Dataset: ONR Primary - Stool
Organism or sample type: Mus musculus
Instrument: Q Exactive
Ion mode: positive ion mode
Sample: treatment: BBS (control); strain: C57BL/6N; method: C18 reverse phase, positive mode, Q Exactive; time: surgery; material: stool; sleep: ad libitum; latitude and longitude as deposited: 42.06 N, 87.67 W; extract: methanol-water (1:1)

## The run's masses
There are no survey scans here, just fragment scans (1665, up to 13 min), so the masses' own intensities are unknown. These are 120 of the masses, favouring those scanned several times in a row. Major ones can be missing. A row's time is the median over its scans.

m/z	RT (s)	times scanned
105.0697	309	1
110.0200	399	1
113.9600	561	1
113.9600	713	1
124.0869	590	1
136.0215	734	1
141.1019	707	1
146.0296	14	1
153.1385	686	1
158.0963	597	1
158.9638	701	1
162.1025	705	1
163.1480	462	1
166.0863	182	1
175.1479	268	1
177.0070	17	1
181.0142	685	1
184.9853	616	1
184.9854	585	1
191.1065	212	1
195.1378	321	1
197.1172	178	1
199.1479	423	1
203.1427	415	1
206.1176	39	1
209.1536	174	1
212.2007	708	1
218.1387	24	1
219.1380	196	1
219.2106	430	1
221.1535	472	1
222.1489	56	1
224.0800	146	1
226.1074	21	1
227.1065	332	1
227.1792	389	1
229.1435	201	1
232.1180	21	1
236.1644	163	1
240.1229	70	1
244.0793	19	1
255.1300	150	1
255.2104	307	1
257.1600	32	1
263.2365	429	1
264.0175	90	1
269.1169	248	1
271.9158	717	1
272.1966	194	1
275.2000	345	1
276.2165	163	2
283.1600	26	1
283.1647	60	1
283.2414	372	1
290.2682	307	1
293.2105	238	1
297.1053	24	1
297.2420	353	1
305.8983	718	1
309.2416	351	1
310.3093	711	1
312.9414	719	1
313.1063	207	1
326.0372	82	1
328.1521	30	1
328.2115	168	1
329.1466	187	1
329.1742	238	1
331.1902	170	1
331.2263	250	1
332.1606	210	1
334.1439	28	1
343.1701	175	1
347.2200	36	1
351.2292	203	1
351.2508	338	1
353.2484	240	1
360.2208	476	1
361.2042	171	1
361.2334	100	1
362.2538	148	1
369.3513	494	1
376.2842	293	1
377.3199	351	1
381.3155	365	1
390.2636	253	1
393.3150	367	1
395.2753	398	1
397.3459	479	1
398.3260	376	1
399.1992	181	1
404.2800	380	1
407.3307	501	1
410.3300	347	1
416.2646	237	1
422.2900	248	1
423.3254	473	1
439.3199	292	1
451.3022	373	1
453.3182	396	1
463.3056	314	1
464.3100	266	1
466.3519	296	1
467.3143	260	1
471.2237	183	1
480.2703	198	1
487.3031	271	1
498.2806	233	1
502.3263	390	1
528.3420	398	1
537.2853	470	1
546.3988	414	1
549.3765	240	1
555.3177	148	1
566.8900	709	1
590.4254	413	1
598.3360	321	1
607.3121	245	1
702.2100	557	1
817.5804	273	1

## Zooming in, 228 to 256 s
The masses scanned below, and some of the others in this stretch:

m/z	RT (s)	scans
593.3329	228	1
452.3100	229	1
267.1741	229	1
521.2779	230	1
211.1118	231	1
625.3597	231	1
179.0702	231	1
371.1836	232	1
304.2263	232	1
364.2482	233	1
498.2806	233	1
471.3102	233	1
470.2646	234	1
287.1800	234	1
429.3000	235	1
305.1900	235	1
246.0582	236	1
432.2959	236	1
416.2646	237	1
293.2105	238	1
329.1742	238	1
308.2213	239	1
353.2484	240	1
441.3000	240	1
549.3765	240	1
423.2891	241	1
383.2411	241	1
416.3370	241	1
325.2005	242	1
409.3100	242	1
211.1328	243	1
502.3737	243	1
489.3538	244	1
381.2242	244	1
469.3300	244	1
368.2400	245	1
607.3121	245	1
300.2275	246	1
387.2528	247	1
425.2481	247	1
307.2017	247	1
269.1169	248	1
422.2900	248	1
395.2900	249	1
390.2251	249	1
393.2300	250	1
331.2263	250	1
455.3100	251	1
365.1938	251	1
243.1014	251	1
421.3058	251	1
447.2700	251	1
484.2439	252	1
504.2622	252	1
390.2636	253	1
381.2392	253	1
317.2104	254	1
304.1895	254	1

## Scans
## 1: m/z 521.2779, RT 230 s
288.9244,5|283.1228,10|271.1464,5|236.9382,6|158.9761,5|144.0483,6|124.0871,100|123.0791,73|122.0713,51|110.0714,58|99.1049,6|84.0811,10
Formula candidates: C26H41N4O5S+ 0.10. Fragments with one fitting formula: 124.0871 C6H10N3+, 122.0713 C6H8N3+, 110.0714 C5H8N3+, 84.0811 C5H10N+. Commonly read as 110.0714 (histidine immonium), though other structures fit.

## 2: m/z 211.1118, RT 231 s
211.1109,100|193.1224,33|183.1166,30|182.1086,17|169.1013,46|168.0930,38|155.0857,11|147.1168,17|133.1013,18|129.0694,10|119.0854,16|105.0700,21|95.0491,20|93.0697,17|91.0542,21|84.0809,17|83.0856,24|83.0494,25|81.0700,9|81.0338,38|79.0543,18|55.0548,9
Neutral losses: CO to 183.1166, C2H2O to 169.1013. Fragments with one fitting formula: 169.1013 C13H13+, 155.0857 C12H11+, 147.1168 C11H15+, 133.1013 C10H13+, 129.0694 C10H9+, 119.0854 C9H11+, 105.0700 C8H9+, 93.0697 C7H9+, 91.0542 C7H7+, 81.0338 C5H5O+, 79.0543 C6H7+, 55.0548 C4H7+. Commonly read as 91.0542 (benzyl or tropylium), though other structures fit.

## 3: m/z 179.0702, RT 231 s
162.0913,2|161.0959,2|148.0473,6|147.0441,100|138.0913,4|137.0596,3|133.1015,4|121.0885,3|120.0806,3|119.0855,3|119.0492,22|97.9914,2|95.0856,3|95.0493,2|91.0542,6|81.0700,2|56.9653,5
[M+H]+ of C10H10O3; best candidate, uncertain: Methyl 4-hydroxycinnamate, COC(=O)C=Cc1ccc(O)cc1. Confidence 0.65. Class: Cinnamic acids and derivatives.
Possible structures for C10H10O3 [M+H]+ (probability):
  Methyl 4-hydroxycinnamate, COC(=O)C=Cc1ccc(O)cc1, p=0.65
  methyl (2E)-3-(3-hydroxyphenyl)acrylate, COC(=O)C=Cc1cccc(O)c1, p=0.04
  something else, p=0.31
Assigned peaks:
  91.0542 = C7H7+ (C3H4O3 lost)
  119.0492 = C8H7O+ (C2H4O2 lost)
  147.0441 = C9H7O2+ (CH4O lost)

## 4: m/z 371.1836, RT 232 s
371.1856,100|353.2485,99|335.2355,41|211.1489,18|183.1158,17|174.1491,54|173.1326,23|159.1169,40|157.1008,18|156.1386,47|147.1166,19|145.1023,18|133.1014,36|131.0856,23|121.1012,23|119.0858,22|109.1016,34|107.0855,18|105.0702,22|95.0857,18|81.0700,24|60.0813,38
Fragments with one fitting formula: 174.1491 C9H20NO2+, 173.1326 C13H17+, 159.1169 C12H15+, 157.1008 C12H13+, 156.1386 C9H18NO+, 147.1166 C11H15+, 133.1014 C10H13+, 131.0856 C10H11+, 121.1012 C9H13+, 119.0858 C9H11+, 109.1016 C8H13+, 107.0855 C8H11+, 105.0702 C8H9+, 95.0857 C7H11+, 81.0700 C6H9+, 60.0813 C3H10N+.

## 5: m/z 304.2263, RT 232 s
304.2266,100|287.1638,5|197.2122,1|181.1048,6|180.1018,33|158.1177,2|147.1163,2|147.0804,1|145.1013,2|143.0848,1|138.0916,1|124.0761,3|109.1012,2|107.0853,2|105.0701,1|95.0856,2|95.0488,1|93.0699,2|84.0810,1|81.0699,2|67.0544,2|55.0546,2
Best ion formula, uncertain: C19H30NO2+. This ion alone may not settle the call. Confidence 0.60.
Assigned peaks:
  55.0546 = C4H7+
  67.0544 = C5H7+
  81.0699 = C6H9+
  84.0810 = C5H10N+
  93.0699 = C7H9+
  95.0488 = C6H7O+
  95.0856 = C7H11+
  107.0853 = C8H11+
  109.1012 = C8H13+
  124.0761 = C7H10NO+
  143.0848 = C11H11+
  145.1013 = C11H13+
  147.0804 = C10H11O+
  147.1163 = C11H15+
  158.1177 = C8H16NO2+
  180.1018 = C10H14NO2+
  304.2266 = C19H30NO2+ (precursor)

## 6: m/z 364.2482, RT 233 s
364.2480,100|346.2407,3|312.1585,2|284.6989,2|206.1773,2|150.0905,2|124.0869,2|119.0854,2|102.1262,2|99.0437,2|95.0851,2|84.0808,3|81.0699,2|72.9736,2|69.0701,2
Best ion formula, uncertain: C21H34NO4+. Confidence 0.76.
Possible structures (probability):
  Cardiopetalidine, CCN1CC2(C)CCC(O)C34C5CC6CCC(O)(C5C6O)C(O)(CC23)C14 as [M+H]+, p=0.13
  Olympicin A, CCC(C)C(=O)c1c(O)cc(O)cc1OCC=C(C)CCC=C(C)C as [M+NH4]+, p=0.07
  something else, p=0.80
Assigned peaks:
  69.0701 = C5H9+
  81.0699 = C6H9+
  84.0808 = C5H10N+
  95.0851 = C7H11+
  99.0437 = C5H7O2+
  119.0854 = C9H11+
  150.0905 = C9H12NO+
  364.2480 = C21H34NO4+ (precursor)

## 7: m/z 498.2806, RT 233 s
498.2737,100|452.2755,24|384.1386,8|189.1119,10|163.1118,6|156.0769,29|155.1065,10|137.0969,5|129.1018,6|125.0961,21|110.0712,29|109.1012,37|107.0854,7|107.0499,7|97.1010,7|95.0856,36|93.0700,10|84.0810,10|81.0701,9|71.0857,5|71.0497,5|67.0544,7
Formula candidates: C24H40N3O8+ 0.79. If right, neutral C24H39N3O8, [M+H]+. Under C24H40N3O8+: fragments: 452.2755 C23H38N3O6+, 384.1386 C16H22N3O8+, 189.1119 C9H17O4+, 163.1118 C11H15O+, 156.0769 C6H10N3O2+, 155.1065 C9H15O2+, 137.0969 C9H13O+, 129.1018 C6H13N2O+, 125.0961 C8H13O+, 110.0712 C5H8N3+, 109.1012 C8H13+, 107.0854 C8H11+, 107.0499 C7H7O+, 97.1010 C7H13+, 95.0856 C7H11+, 93.0700 C7H9+, 84.0810 C5H10N+, 81.0701 C6H9+, 71.0857 C5H11+, 71.0497 C4H7O+, 67.0544 C5H7+. Neutral losses: CH2O2 to 452.2755.

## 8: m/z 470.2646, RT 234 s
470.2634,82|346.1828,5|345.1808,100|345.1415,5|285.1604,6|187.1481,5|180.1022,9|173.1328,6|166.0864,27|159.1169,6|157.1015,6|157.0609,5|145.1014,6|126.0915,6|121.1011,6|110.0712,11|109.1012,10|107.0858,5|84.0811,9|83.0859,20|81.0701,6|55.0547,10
Formula candidates: C26H36N3O5+ 0.47. Fragments with one fitting formula: 173.1328 C13H17+, 166.0864 C9H12NO2+, 159.1169 C12H15+, 157.1015 C12H13+, 157.0609 C6H9N2O3+, 145.1014 C11H13+, 126.0915 C7H12NO+, 121.1011 C9H13+, 110.0712 C5H8N3+, 109.1012 C8H13+, 107.0858 C8H11+, 84.0811 C5H10N+, 83.0859 C6H11+, 81.0701 C6H9+, 55.0547 C4H7+.

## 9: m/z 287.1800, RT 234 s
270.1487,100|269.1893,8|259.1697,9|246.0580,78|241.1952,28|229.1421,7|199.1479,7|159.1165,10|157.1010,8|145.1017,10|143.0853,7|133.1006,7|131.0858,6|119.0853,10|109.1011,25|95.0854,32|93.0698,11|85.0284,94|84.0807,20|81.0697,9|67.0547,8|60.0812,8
Fragments with one fitting formula: 157.1010 C12H13+, 143.0853 C11H11+, 131.0858 C10H11+, 109.1011 C8H13+, 95.0854 C7H11+, 93.0698 C7H9+, 85.0284 C4H5O2+, 84.0807 C5H10N+, 81.0697 C6H9+, 67.0547 C5H7+, 60.0812 C3H10N+. Commonly read as 85.0284 (the acylcarnitine marker), 84.0807 (lysine or pipecolate immonium), though other structures fit.

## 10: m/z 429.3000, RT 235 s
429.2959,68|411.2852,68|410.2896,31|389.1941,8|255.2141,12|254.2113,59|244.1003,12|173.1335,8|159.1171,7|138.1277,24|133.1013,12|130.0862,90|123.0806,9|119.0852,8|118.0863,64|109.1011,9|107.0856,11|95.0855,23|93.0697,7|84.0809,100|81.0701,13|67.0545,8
Fragments with one fitting formula: 159.1171 C12H15+, 138.1277 C9H16N+, 133.1013 C10H13+, 130.0862 C6H12NO2+, 123.0806 C8H11O+, 119.0852 C9H11+, 118.0863 C5H12NO2+, 109.1011 C8H13+, 107.0856 C8H11+, 95.0855 C7H11+, 93.0697 C7H9+, 84.0809 C5H10N+, 81.0701 C6H9+, 67.0545 C5H7+. Commonly read as 84.0809 (lysine or pipecolate immonium), though other structures fit.

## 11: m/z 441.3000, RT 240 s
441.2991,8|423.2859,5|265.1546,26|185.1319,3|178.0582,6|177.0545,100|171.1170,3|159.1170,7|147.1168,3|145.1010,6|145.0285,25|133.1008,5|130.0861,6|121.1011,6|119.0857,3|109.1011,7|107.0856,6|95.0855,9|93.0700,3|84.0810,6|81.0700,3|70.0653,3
Composition C28H41O4+; not identified further. This scan alone may not settle the call. Confidence 0.92.
Assigned peaks:
  95.0855 = C7H11+
  107.0856 = C8H11+
  109.1011 = C8H13+
  121.1011 = C9H13+
  133.1008 = C10H13+
  145.0285 = C9H5O2+
  145.1010 = C11H13+
  159.1170 = C12H15+
  177.0545 = C10H9O3+
  441.2991 = C28H41O4+ (precursor)

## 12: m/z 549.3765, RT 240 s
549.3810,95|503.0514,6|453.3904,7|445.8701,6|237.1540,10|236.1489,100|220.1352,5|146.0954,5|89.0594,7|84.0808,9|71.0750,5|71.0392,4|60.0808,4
Fragments with one fitting formula: 89.0594 C4H9O2+, 84.0808 C5H10N+.

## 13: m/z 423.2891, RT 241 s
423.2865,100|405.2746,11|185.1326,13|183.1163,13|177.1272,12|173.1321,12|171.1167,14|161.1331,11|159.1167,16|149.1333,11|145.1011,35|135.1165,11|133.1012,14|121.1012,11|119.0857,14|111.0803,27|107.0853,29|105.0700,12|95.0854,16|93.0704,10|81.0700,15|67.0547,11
Fragments with one fitting formula: 173.1321 C13H17+, 171.1167 C13H15+, 159.1167 C12H15+, 145.1011 C11H13+, 135.1165 C10H15+, 133.1012 C10H13+, 121.1012 C9H13+, 119.0857 C9H11+, 111.0803 C7H11O+, 107.0853 C8H11+, 105.0700 C8H9+, 95.0854 C7H11+, 93.0704 C7H9+, 81.0700 C6H9+, 67.0547 C5H7+.

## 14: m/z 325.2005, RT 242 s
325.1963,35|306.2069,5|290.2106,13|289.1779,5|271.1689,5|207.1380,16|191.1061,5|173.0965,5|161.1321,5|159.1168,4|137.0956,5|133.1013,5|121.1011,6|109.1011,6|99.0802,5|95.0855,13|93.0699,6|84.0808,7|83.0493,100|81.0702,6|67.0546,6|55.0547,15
Best ion formula, uncertain: C18H29O5+. Confidence 0.74.
Assigned peaks:
  55.0547 = C4H7+
  67.0546 = C5H7+
  81.0702 = C6H9+
  83.0493 = C5H7O+
  93.0699 = C7H9+
  95.0855 = C7H11+
  99.0802 = C6H11O+
  109.1011 = C8H13+
  121.1011 = C9H13+
  133.1013 = C10H13+
  137.0956 = C9H13O+
  159.1168 = C12H15+
  161.1321 = C12H17+
  173.0965 = C12H13O+
  191.1061 = C12H15O2+
  207.1380 = C13H19O2+
  271.1689 = C18H23O2+ (3 H2O lost)

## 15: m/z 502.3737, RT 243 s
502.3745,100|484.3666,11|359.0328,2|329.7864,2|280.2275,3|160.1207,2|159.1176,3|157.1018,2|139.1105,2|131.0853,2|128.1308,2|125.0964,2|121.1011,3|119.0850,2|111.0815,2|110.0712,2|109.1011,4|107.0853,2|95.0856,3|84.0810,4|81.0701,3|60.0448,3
Best ion formula, uncertain: C27H52NO7+. This scan alone may not settle the call. Confidence 0.81.
Assigned peaks:
  60.0448 = C2H6NO+
  81.0701 = C6H9+
  84.0810 = C5H10N+
  95.0856 = C7H11+
  107.0853 = C8H11+
  109.1011 = C8H13+
  119.0850 = C9H11+
  121.1011 = C9H13+
  125.0964 = C8H13O+
  131.0853 = C10H11+
  157.1018 = C12H13+
  159.1176 = C12H15+
  280.2275 = C17H30NO2+
  502.3745 = C27H52NO7+ (precursor)

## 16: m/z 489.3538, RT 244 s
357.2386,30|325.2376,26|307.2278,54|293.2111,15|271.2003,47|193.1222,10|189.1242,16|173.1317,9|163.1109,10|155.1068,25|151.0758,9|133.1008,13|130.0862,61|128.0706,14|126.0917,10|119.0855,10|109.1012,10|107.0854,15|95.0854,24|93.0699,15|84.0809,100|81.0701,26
Fragments with one fitting formula: 155.1068 C9H15O2+, 151.0758 C9H11O2+, 133.1008 C10H13+, 130.0862 C6H12NO2+, 128.0706 C6H10NO2+, 126.0917 C7H12NO+, 119.0855 C9H11+, 109.1012 C8H13+, 107.0854 C8H11+, 95.0854 C7H11+, 93.0699 C7H9+, 84.0809 C5H10N+, 81.0701 C6H9+. Commonly read as 84.0809 (lysine or pipecolate immonium), though other structures fit.

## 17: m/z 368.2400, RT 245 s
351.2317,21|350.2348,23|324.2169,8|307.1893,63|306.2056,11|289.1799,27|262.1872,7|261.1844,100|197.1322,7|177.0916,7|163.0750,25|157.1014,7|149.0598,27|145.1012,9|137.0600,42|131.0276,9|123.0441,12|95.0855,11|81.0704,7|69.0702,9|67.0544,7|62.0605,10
Fragments with one fitting formula: 157.1014 C12H13+, 145.1012 C11H13+, 137.0600 C8H9O2+, 123.0441 C7H7O2+, 95.0855 C7H11+, 81.0704 C6H9+, 69.0702 C5H9+, 67.0544 C5H7+, 62.0605 C2H8NO+.

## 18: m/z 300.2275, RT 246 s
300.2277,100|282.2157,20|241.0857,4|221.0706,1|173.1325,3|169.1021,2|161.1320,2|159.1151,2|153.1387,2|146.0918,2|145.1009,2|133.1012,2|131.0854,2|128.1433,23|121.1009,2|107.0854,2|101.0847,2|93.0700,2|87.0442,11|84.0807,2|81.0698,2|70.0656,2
Fragments with one fitting formula: 161.1320 C12H17+, 153.1387 C9H17N2+, 146.0918 C5H12N3O2+, 128.1433 C8H18N+, 121.1009 C9H13+, 107.0854 C8H11+, 93.0700 C7H9+, 87.0442 C4H7O2+, 84.0807 C5H10N+, 81.0698 C6H9+, 70.0656 C4H8N+.

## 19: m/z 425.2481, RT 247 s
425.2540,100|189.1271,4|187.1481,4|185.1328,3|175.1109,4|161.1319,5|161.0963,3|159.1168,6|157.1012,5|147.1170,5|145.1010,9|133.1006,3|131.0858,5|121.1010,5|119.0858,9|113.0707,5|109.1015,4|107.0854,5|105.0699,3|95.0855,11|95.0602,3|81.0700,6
Formula candidates: C18H37N2O9+ 0.21. Fragments with one fitting formula: 161.1319 C12H17+, 159.1168 C12H15+, 157.1012 C12H13+, 147.1170 C11H15+, 145.1010 C11H13+, 133.1006 C10H13+, 131.0858 C10H11+, 121.1010 C9H13+, 119.0858 C9H11+, 113.0707 C5H9N2O+, 109.1015 C8H13+, 107.0854 C8H11+, 105.0699 C8H9+, 95.0855 C7H11+, 95.0602 C5H7N2+, 81.0700 C6H9+.

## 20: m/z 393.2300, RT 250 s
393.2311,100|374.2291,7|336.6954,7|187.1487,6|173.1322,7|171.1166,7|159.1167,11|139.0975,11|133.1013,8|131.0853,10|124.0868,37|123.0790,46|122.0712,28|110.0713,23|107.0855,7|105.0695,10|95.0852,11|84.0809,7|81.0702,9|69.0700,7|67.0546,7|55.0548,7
Fragments with one fitting formula: 173.1322 C13H17+, 171.1166 C13H15+, 159.1167 C12H15+, 139.0975 C6H11N4+, 133.1013 C10H13+, 131.0853 C10H11+, 124.0868 C6H10N3+, 122.0712 C6H8N3+, 110.0713 C5H8N3+, 107.0855 C8H11+, 105.0695 C8H9+, 95.0852 C7H11+, 84.0809 C5H10N+, 81.0702 C6H9+, 69.0700 C5H9+, 67.0546 C5H7+, 55.0548 C4H7+. Commonly read as 110.0713 (histidine immonium), 84.0809 (lysine or pipecolate immonium), though other structures fit.

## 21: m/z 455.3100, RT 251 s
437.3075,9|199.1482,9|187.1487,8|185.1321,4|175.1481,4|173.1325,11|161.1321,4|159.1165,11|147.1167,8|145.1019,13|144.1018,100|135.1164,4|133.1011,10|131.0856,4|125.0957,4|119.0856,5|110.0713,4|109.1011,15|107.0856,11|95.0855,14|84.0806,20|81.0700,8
Formula candidates: C24H43N2O6+ 0.17. Fragments with one fitting formula: 173.1325 C13H17+, 159.1165 C12H15+, 147.1167 C11H15+, 144.1018 C7H14NO2+, 133.1011 C10H13+, 119.0856 C9H11+, 109.1011 C8H13+, 107.0856 C8H11+, 95.0855 C7H11+, 84.0806 C5H10N+, 81.0700 C6H9+. Commonly read as 84.0806 (lysine or pipecolate immonium), though other structures fit.

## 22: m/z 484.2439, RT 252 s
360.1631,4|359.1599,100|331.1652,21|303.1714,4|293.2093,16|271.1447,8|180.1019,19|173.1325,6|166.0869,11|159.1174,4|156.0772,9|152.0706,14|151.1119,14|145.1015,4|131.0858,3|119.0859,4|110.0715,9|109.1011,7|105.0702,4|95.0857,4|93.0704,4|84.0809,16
Best ion formula, uncertain: C26H34N3O6+. Confidence 0.55.
Assigned peaks:
  84.0809 = C5H10N+
  95.0857 = C7H11+
  109.1011 = C8H13+
  110.0715 = C5H8N3+
  145.1015 = C11H13+
  151.1119 = C10H15O+
  152.0706 = C8H10NO2+
  156.0772 = C6H10N3O2+
  166.0869 = C9H12NO2+
  173.1325 = C13H17+
  180.1019 = C10H14NO2+
  271.1447 = C16H19N2O2+
  293.2093 = C16H27N3O2+•
  303.1714 = C17H23N2O3+
  331.1652 = C18H23N2O4+
  359.1599 = C19H23N2O5+

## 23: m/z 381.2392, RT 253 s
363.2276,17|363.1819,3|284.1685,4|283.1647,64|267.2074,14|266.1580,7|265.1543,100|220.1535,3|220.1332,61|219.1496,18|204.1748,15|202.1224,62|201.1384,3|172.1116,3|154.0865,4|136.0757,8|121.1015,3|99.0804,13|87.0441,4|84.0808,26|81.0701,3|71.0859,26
Formula candidates: C20H33N2O5+ 0.74. If right, neutral C20H32N2O5, [M+H]+. Under C20H33N2O5+: fragments: 363.2276 C20H31N2O4+, 283.1647 C14H23N2O4+, 267.2074 C15H27N2O2+, 265.1543 C14H21N2O3+, 220.1332 C13H18NO2+, 219.1496 C13H19N2O+, 204.1748 C14H22N+, 202.1224 C13H16NO+, 136.0757 C8H10NO+, 99.0804 C6H11O+, 84.0808 C5H10N+, 71.0859 C5H11+.

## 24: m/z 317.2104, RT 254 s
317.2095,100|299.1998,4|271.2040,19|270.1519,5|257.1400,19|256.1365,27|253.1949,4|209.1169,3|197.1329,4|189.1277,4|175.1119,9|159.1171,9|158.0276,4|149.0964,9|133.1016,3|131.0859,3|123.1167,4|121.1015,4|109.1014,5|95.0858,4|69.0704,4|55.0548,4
Ion C20H29O3+, likely [M+H]+ of C20H28O3; structure open. Confidence 0.91.
Assigned peaks:
  55.0548 = C4H7+
  69.0704 = C5H9+
  95.0858 = C7H11+
  109.1014 = C8H13+
  121.1015 = C9H13+
  123.1167 = C9H15+
  131.0859 = C10H11+
  133.1016 = C10H13+
  149.0964 = C10H13O+
  159.1171 = C12H15+
  175.1119 = C12H15O+
  189.1277 = C13H17O+
  197.1329 = C15H17+
  209.1169 = C12H17O3+
  253.1949 = C19H25+ (CH2O2 + H2O lost)
  299.1998 = C20H27O2+ (H2O lost)
  317.2095 = C20H29O3+ (precursor)

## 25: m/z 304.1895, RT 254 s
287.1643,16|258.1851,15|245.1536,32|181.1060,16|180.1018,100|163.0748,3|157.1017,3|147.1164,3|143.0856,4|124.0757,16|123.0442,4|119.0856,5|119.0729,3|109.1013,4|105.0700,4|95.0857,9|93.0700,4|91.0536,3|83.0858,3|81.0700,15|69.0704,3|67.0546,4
Formula candidates: C18H26NO3+ 0.89. Under C18H26NO3+: fragment formulas: 287.1643 C18H23O3+, 258.1851 C17H24NO+, 245.1536 C16H21O2+, 180.1018 C10H14NO2+, 124.0757 C7H10NO+, 123.0442 C7H7O2+, 119.0856 C9H11+, 95.0857 C7H11+, 81.0700 C6H9+, 67.0546 C5H7+. Neutral losses: NH3 to 287.1643, CH2O2 to 258.1851.

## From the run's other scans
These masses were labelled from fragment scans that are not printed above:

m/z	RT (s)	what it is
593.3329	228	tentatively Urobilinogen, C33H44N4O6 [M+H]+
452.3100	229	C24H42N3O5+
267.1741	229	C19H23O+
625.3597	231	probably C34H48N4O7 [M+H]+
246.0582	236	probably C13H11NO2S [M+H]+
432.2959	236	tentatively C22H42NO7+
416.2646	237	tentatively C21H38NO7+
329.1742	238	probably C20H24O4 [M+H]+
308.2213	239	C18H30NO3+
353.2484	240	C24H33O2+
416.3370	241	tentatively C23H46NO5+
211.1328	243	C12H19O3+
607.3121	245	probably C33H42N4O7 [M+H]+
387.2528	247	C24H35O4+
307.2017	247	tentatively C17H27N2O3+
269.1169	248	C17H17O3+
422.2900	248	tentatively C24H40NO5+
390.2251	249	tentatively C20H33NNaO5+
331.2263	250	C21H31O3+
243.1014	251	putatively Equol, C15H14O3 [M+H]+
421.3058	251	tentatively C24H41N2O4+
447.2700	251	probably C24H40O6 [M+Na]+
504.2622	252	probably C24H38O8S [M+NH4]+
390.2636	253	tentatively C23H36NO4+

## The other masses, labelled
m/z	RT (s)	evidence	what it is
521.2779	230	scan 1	unknown
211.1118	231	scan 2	unknown
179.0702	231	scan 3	tentatively Methyl 4-hydroxycinnamate, C10H10O3 [M+H]+
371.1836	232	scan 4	unknown
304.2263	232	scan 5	tentatively C19H30NO2+
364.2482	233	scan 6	tentatively C21H34NO4+
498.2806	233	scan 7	unknown
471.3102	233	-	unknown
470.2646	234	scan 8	unknown
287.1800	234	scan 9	unknown
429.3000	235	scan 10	unknown
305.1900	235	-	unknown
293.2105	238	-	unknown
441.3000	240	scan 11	probably C28H41O4+
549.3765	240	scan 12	unknown
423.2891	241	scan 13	unknown
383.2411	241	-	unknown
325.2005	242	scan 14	tentatively C18H29O5+
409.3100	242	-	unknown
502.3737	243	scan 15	tentatively C27H52NO7+
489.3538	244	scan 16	unknown
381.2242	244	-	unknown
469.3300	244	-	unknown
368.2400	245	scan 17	unknown
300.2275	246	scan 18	unknown
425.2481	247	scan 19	unknown
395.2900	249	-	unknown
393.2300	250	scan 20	unknown
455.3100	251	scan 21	unknown
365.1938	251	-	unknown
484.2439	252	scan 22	tentatively C26H34N3O6+
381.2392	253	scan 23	unknown
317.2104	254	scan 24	probably C20H28O3 [M+H]+
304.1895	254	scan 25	unknown